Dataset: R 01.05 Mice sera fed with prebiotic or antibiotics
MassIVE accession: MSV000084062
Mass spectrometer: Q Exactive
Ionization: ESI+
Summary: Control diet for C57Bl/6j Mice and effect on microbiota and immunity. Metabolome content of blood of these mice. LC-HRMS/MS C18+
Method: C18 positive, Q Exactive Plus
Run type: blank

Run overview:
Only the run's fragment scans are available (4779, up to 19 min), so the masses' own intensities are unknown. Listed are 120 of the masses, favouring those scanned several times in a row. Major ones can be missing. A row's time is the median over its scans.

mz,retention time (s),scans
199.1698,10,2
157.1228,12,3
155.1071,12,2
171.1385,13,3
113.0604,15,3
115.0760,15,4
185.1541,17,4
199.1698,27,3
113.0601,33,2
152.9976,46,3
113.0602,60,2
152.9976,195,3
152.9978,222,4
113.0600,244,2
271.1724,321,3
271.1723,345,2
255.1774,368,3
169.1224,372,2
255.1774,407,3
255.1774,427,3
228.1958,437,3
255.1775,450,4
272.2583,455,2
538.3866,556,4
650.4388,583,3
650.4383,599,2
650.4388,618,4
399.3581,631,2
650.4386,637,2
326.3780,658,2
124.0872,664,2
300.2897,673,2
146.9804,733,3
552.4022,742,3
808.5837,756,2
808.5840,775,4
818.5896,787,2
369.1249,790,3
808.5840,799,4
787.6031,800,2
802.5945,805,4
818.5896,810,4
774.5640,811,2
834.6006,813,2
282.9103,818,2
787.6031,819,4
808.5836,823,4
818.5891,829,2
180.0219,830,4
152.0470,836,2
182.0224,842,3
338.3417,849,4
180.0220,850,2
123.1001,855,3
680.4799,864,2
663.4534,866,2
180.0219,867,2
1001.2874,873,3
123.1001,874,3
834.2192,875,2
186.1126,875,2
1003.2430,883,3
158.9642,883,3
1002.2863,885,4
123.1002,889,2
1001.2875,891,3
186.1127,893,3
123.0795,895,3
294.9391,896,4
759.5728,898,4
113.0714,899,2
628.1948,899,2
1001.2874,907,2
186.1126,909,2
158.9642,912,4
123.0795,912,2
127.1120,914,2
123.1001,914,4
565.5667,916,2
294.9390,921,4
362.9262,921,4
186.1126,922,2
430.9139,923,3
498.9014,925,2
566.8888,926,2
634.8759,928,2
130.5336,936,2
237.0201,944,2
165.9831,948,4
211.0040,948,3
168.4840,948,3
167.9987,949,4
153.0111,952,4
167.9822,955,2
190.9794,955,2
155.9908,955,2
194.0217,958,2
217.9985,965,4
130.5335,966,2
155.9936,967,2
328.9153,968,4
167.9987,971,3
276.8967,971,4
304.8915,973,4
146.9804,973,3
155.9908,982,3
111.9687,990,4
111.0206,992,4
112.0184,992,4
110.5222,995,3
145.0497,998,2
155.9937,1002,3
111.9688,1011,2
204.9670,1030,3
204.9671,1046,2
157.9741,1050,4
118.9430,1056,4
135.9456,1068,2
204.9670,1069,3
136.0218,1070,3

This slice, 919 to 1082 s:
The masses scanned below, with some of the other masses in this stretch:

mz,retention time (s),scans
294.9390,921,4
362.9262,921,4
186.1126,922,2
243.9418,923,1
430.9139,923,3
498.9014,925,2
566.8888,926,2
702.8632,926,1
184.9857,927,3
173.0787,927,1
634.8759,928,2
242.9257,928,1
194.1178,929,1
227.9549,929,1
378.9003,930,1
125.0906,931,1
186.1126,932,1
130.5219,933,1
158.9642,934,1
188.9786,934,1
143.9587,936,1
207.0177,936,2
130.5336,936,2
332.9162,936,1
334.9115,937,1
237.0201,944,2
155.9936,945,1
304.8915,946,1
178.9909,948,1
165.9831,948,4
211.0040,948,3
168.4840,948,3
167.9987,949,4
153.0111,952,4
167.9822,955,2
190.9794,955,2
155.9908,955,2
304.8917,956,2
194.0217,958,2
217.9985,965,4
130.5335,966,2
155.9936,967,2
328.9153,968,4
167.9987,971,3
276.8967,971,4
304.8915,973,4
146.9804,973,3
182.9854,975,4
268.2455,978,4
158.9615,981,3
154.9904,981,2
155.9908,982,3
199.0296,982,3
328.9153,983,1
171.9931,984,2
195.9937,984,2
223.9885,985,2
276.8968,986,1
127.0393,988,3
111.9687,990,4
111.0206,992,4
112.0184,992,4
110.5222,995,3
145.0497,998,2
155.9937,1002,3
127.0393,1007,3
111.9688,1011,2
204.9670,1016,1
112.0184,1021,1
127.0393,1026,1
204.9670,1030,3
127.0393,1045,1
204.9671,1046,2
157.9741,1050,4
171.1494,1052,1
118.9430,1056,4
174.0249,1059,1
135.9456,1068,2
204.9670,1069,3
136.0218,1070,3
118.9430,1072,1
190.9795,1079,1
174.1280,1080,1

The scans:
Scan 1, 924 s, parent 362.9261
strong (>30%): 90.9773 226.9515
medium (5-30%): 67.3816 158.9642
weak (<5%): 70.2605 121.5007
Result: Reads as salt cluster ion.

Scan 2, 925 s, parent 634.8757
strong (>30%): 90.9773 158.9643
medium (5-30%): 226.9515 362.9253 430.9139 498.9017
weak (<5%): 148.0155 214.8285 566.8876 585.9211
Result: Reads as salt cluster ion.

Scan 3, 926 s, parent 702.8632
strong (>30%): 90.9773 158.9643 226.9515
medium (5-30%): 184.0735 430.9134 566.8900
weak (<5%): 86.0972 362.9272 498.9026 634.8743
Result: Reads as salt cluster ion.

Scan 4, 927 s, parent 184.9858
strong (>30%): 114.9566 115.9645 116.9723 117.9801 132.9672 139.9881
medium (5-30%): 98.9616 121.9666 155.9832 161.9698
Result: Reads as inorganic or metal-containing ion.

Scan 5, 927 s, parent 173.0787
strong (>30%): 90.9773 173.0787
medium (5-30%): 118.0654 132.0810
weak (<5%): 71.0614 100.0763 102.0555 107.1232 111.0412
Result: No confident formula. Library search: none.

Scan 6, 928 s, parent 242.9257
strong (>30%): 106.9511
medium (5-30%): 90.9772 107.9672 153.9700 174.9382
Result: Reads as inorganic or metal-containing ion.

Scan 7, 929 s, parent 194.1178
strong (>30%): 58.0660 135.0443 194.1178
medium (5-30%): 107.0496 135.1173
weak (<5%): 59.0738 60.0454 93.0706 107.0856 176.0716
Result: Tentatively (4-carboxyphenyl)methyl-trimethylazanium, C[N+](C)(C)Cc1ccc(C(=O)O)cc1 (C11H16NO2, [M]+).
Peaks:
- m/z 194.1178 precursor
- m/z 135.1173 C10H15+ (CHNO2 lost)
- m/z 135.0443 C8H7O2+ (C3H9N lost)
- m/z 107.0496 C7H7O+ (C4H9NO lost)
- m/z 93.0706 C7H9+
- m/z 58.0660 C3H8N+
Structure candidates for C11H16NO2 [M]+, most likely first:
- (4-carboxyphenyl)methyl-trimethylazanium, C[N+](C)(C)Cc1ccc(C(=O)O)cc1, p=0.57
- (3-carboxyphenyl)methyl-trimethylazanium, C[N+](C)(C)Cc1cccc(C(=O)O)c1, p=0.06
- something else, p=0.37

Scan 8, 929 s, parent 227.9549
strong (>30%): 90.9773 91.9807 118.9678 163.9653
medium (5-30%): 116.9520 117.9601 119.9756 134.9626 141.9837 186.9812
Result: Reads as inorganic or metal-containing ion.

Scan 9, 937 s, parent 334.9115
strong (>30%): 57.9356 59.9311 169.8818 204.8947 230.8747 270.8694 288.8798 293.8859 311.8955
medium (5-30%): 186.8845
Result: Reads as inorganic or metal-containing ion.

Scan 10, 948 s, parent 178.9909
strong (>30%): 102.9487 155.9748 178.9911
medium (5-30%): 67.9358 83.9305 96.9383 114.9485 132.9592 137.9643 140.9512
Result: Reads as inorganic or metal-containing ion.

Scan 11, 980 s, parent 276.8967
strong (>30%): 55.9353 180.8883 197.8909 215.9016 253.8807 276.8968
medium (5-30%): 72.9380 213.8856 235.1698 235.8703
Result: Reads as inorganic or metal-containing ion.

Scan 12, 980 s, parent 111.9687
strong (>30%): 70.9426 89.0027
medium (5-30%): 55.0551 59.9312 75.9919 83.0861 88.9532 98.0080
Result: Reads as inorganic or metal-containing ion. A better scan would help confirm this.

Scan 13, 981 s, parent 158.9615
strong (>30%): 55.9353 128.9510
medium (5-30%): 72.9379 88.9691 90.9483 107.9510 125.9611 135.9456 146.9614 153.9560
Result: Reads as salt cluster ion.

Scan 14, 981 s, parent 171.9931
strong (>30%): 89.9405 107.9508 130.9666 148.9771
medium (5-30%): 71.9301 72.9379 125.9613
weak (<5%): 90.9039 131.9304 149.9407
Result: Reads as inorganic or metal-containing ion.

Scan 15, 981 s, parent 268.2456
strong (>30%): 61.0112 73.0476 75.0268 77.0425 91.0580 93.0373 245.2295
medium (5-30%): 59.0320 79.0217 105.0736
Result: No confident formula. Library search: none.

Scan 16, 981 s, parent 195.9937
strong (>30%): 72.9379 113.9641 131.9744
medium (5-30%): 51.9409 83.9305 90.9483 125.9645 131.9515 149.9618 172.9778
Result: Reads as inorganic or metal-containing ion.

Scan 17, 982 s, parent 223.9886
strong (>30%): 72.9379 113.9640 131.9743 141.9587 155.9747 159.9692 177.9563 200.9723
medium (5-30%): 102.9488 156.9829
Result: Reads as inorganic or metal-containing ion.

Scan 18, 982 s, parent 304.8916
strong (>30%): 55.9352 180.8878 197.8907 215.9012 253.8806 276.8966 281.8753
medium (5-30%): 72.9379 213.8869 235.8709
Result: Reads as inorganic or metal-containing ion.

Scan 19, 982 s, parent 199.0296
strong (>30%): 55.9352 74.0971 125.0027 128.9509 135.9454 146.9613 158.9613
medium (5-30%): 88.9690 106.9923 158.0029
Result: Reads as inorganic or metal-containing ion.

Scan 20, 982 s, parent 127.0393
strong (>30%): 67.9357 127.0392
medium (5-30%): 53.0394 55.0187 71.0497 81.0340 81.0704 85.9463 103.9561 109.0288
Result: Composition C6H7O3+; not identified further.
Peaks:
- m/z 127.0392 precursor
- m/z 109.0288 C6H5O2+ (H2O lost)
- m/z 81.0340 C5H5O+ (CH2O2 lost)
- m/z 71.0497 C4H7O+ (C2O2 lost)
- m/z 55.0187 C3H3O+ (C3H4O2 lost)
- m/z 53.0394 C4H5+ (C2H2O3 lost)

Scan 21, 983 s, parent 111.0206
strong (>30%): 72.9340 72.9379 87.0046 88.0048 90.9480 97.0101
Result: Reads as inorganic or metal-containing ion. A better scan would help confirm this.

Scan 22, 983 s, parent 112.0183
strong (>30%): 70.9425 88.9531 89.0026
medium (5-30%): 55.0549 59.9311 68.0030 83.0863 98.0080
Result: Reads as inorganic or metal-containing ion. A better scan would help confirm this.

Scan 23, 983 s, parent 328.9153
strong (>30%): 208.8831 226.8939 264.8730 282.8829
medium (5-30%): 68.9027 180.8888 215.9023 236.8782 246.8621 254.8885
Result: Reads as inorganic or metal-containing ion.

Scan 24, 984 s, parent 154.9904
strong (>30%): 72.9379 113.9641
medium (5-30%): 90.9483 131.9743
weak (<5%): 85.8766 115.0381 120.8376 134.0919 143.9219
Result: Reads as inorganic or metal-containing ion.

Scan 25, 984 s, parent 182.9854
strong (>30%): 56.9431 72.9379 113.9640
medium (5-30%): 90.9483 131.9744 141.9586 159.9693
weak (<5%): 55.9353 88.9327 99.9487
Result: Reads as inorganic or metal-containing ion.

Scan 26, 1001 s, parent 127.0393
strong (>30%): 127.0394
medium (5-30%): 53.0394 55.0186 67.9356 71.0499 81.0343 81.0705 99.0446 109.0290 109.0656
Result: Composition C6H7O3+; not identified further. Class: Pyrans.
Peaks:
- m/z 127.0394 precursor
- m/z 109.0290 C6H5O2+ (H2O lost)
- m/z 99.0446 C5H7O2+ (CO lost)
- m/z 81.0343 C5H5O+ (CH2O2 lost)
- m/z 71.0499 C4H7O+ (C2O2 lost)
- m/z 55.0186 C3H3O+ (C3H4O2 lost)
- m/z 53.0394 C4H5+ (C2H2O3 lost)

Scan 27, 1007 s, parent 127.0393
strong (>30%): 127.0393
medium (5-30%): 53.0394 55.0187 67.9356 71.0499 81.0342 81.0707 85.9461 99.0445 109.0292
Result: Composition C6H7O3+; not identified further. Class: Pyrans.
Peaks:
- m/z 127.0393 precursor
- m/z 109.0292 C6H5O2+ (H2O lost)
- m/z 99.0445 C5H7O2+ (CO lost)
- m/z 81.0342 C5H5O+ (CH2O2 lost)
- m/z 71.0499 C4H7O+ (C2O2 lost)
- m/z 55.0187 C3H3O+ (C3H4O2 lost)
- m/z 53.0394 C4H5+ (C2H2O3 lost)

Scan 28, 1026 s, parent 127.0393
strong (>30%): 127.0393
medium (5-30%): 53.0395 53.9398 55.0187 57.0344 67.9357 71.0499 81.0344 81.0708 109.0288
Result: Composition C6H7O3+; not identified further. Class: Pyrans.
Peaks:
- m/z 127.0393 precursor
- m/z 109.0288 C6H5O2+ (H2O lost)
- m/z 81.0344 C5H5O+ (CH2O2 lost)
- m/z 71.0499 C4H7O+ (C2O2 lost)
- m/z 57.0344 C3H5O+ (C3H2O2 lost)
- m/z 55.0187 C3H3O+ (C3H4O2 lost)
- m/z 53.0395 C4H5+ (C2H2O3 lost)

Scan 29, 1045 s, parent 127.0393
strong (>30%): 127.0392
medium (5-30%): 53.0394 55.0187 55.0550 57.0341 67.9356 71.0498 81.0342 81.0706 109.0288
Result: Composition C6H7O3+; not identified further. Class: Pyrans.
Peaks:
- m/z 127.0392 precursor
- m/z 109.0288 C6H5O2+ (H2O lost)
- m/z 81.0342 C5H5O+ (CH2O2 lost)
- m/z 71.0498 C4H7O+ (C2O2 lost)
- m/z 57.0341 C3H5O+ (C3H2O2 lost)
- m/z 55.0550 C4H7+ (C2O3 lost)
- m/z 55.0187 C3H3O+ (C3H4O2 lost)
- m/z 53.0394 C4H5+ (C2H2O3 lost)

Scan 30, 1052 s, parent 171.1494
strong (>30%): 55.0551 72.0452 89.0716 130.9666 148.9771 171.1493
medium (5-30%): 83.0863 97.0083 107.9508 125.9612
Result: C9H19N2O+; most likely C9H18N2O as [M+H]+. No structure assigned.
Peaks:
- m/z 171.1493 precursor
- m/z 89.0716 C3H9N2O+ (C6H10 lost)
- m/z 83.0863 C6H11+ (C3H8N2O lost)
- m/z 72.0452 C3H6NO+ (C6H13N lost)
- m/z 55.0551 C4H7+
Structure candidates for C9H18N2O [M+H]+, most likely first:
- 3-Cyclohexyl-1,1-dimethylurea, CN(C)C(=O)NC1CCCCC1, p=0.26
- something else, p=0.74

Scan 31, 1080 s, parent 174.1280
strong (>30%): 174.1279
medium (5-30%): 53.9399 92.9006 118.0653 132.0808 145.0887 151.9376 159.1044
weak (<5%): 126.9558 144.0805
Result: Composition C12H16N+; not identified further.
Peaks:
- m/z 174.1279 precursor
- m/z 159.1044 C11H13N+•
- m/z 145.0887 C10H11N+•
- m/z 144.0805 C10H10N+ (C2H6 lost)
- m/z 132.0808 C9H10N+ (C3H6 lost)
- m/z 118.0653 C8H8N+ (C4H8 lost)
Structure candidates for C12H15N [M+H]+, most likely first:
- 2,2,4-Trimethyl-1,2-dihydroquinoline, CC1=CC(C)(C)Nc2ccccc21, p=0.47
- something else, p=0.53

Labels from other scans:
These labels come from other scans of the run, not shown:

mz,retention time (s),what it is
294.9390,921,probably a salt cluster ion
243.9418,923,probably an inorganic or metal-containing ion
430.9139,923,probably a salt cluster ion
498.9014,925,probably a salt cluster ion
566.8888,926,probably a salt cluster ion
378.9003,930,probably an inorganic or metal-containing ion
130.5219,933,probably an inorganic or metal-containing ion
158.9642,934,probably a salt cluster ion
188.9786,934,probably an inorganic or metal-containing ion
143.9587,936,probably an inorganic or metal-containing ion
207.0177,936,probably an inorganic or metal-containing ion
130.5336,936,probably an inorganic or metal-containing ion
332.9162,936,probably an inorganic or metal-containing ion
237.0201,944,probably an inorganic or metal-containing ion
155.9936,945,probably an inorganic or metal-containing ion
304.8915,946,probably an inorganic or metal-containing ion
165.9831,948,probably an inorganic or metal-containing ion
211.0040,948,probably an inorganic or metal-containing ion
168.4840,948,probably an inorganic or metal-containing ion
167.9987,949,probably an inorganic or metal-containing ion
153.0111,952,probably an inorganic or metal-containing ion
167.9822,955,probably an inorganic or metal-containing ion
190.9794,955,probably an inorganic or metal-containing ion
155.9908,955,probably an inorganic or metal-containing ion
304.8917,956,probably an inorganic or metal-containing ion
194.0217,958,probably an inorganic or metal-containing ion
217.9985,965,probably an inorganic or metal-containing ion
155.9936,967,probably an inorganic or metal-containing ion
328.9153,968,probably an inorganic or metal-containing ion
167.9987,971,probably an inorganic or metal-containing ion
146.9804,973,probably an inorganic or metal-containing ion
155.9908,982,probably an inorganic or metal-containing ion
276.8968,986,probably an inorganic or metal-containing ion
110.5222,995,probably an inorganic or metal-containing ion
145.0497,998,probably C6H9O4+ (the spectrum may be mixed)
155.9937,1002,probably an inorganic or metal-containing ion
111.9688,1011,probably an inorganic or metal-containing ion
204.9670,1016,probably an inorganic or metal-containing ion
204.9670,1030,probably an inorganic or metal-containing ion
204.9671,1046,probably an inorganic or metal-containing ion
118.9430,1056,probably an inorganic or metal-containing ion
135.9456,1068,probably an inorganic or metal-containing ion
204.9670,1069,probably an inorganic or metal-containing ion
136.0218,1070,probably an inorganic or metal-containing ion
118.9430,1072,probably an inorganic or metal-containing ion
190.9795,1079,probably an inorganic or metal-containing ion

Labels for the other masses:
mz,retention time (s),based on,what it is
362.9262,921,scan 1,probably a salt cluster ion
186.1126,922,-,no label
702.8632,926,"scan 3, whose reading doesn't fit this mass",no label
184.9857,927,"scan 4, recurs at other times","probably an inorganic or metal-containing ion (perhaps background, or a peak's tail)"
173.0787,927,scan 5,no label
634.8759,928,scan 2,probably a salt cluster ion
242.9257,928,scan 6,probably an inorganic or metal-containing ion
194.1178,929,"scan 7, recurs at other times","tentatively (4-carboxyphenyl)methyl-trimethylazanium, C11H16NO2 [M]+, usually a lab contaminant (perhaps background, or a peak's tail)"
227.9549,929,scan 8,probably an inorganic or metal-containing ion
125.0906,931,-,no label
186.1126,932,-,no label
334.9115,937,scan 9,probably an inorganic or metal-containing ion
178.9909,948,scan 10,probably an inorganic or metal-containing ion
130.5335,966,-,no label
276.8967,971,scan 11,probably an inorganic or metal-containing ion
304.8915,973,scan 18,probably an inorganic or metal-containing ion
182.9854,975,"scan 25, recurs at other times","probably an inorganic or metal-containing ion (perhaps background, or a peak's tail)"
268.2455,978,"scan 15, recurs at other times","no label (perhaps background, or a peak's tail)"
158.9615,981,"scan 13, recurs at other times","probably a salt cluster ion (perhaps background, or a peak's tail)"
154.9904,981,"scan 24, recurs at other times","probably an inorganic or metal-containing ion (perhaps background, or a peak's tail)"
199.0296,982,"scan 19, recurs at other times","probably an inorganic or metal-containing ion (perhaps background, or a peak's tail)"
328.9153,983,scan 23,probably an inorganic or metal-containing ion
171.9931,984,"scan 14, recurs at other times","probably an inorganic or metal-containing ion (perhaps background, or a peak's tail)"
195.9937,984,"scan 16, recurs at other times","probably an inorganic or metal-containing ion (perhaps background, or a peak's tail)"
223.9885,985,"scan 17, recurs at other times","probably an inorganic or metal-containing ion (perhaps background, or a peak's tail)"
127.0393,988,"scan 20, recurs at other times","C6H7O3+ (perhaps background, or a peak's tail)"
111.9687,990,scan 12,probably an inorganic or metal-containing ion
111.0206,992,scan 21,probably an inorganic or metal-containing ion
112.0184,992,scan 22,probably an inorganic or metal-containing ion
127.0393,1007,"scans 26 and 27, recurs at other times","C6H7O3+ (perhaps background, or a peak's tail)"
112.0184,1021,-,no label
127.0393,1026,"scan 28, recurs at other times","C6H7O3+ (perhaps background, or a peak's tail)"
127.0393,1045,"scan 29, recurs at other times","C6H7O3+ (perhaps background, or a peak's tail)"
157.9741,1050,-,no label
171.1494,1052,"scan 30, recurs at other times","probably C9H18N2O [M+H]+ (perhaps background, or a peak's tail)"
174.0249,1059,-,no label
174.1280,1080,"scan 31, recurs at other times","C12H16N+ (perhaps background, or a peak's tail)"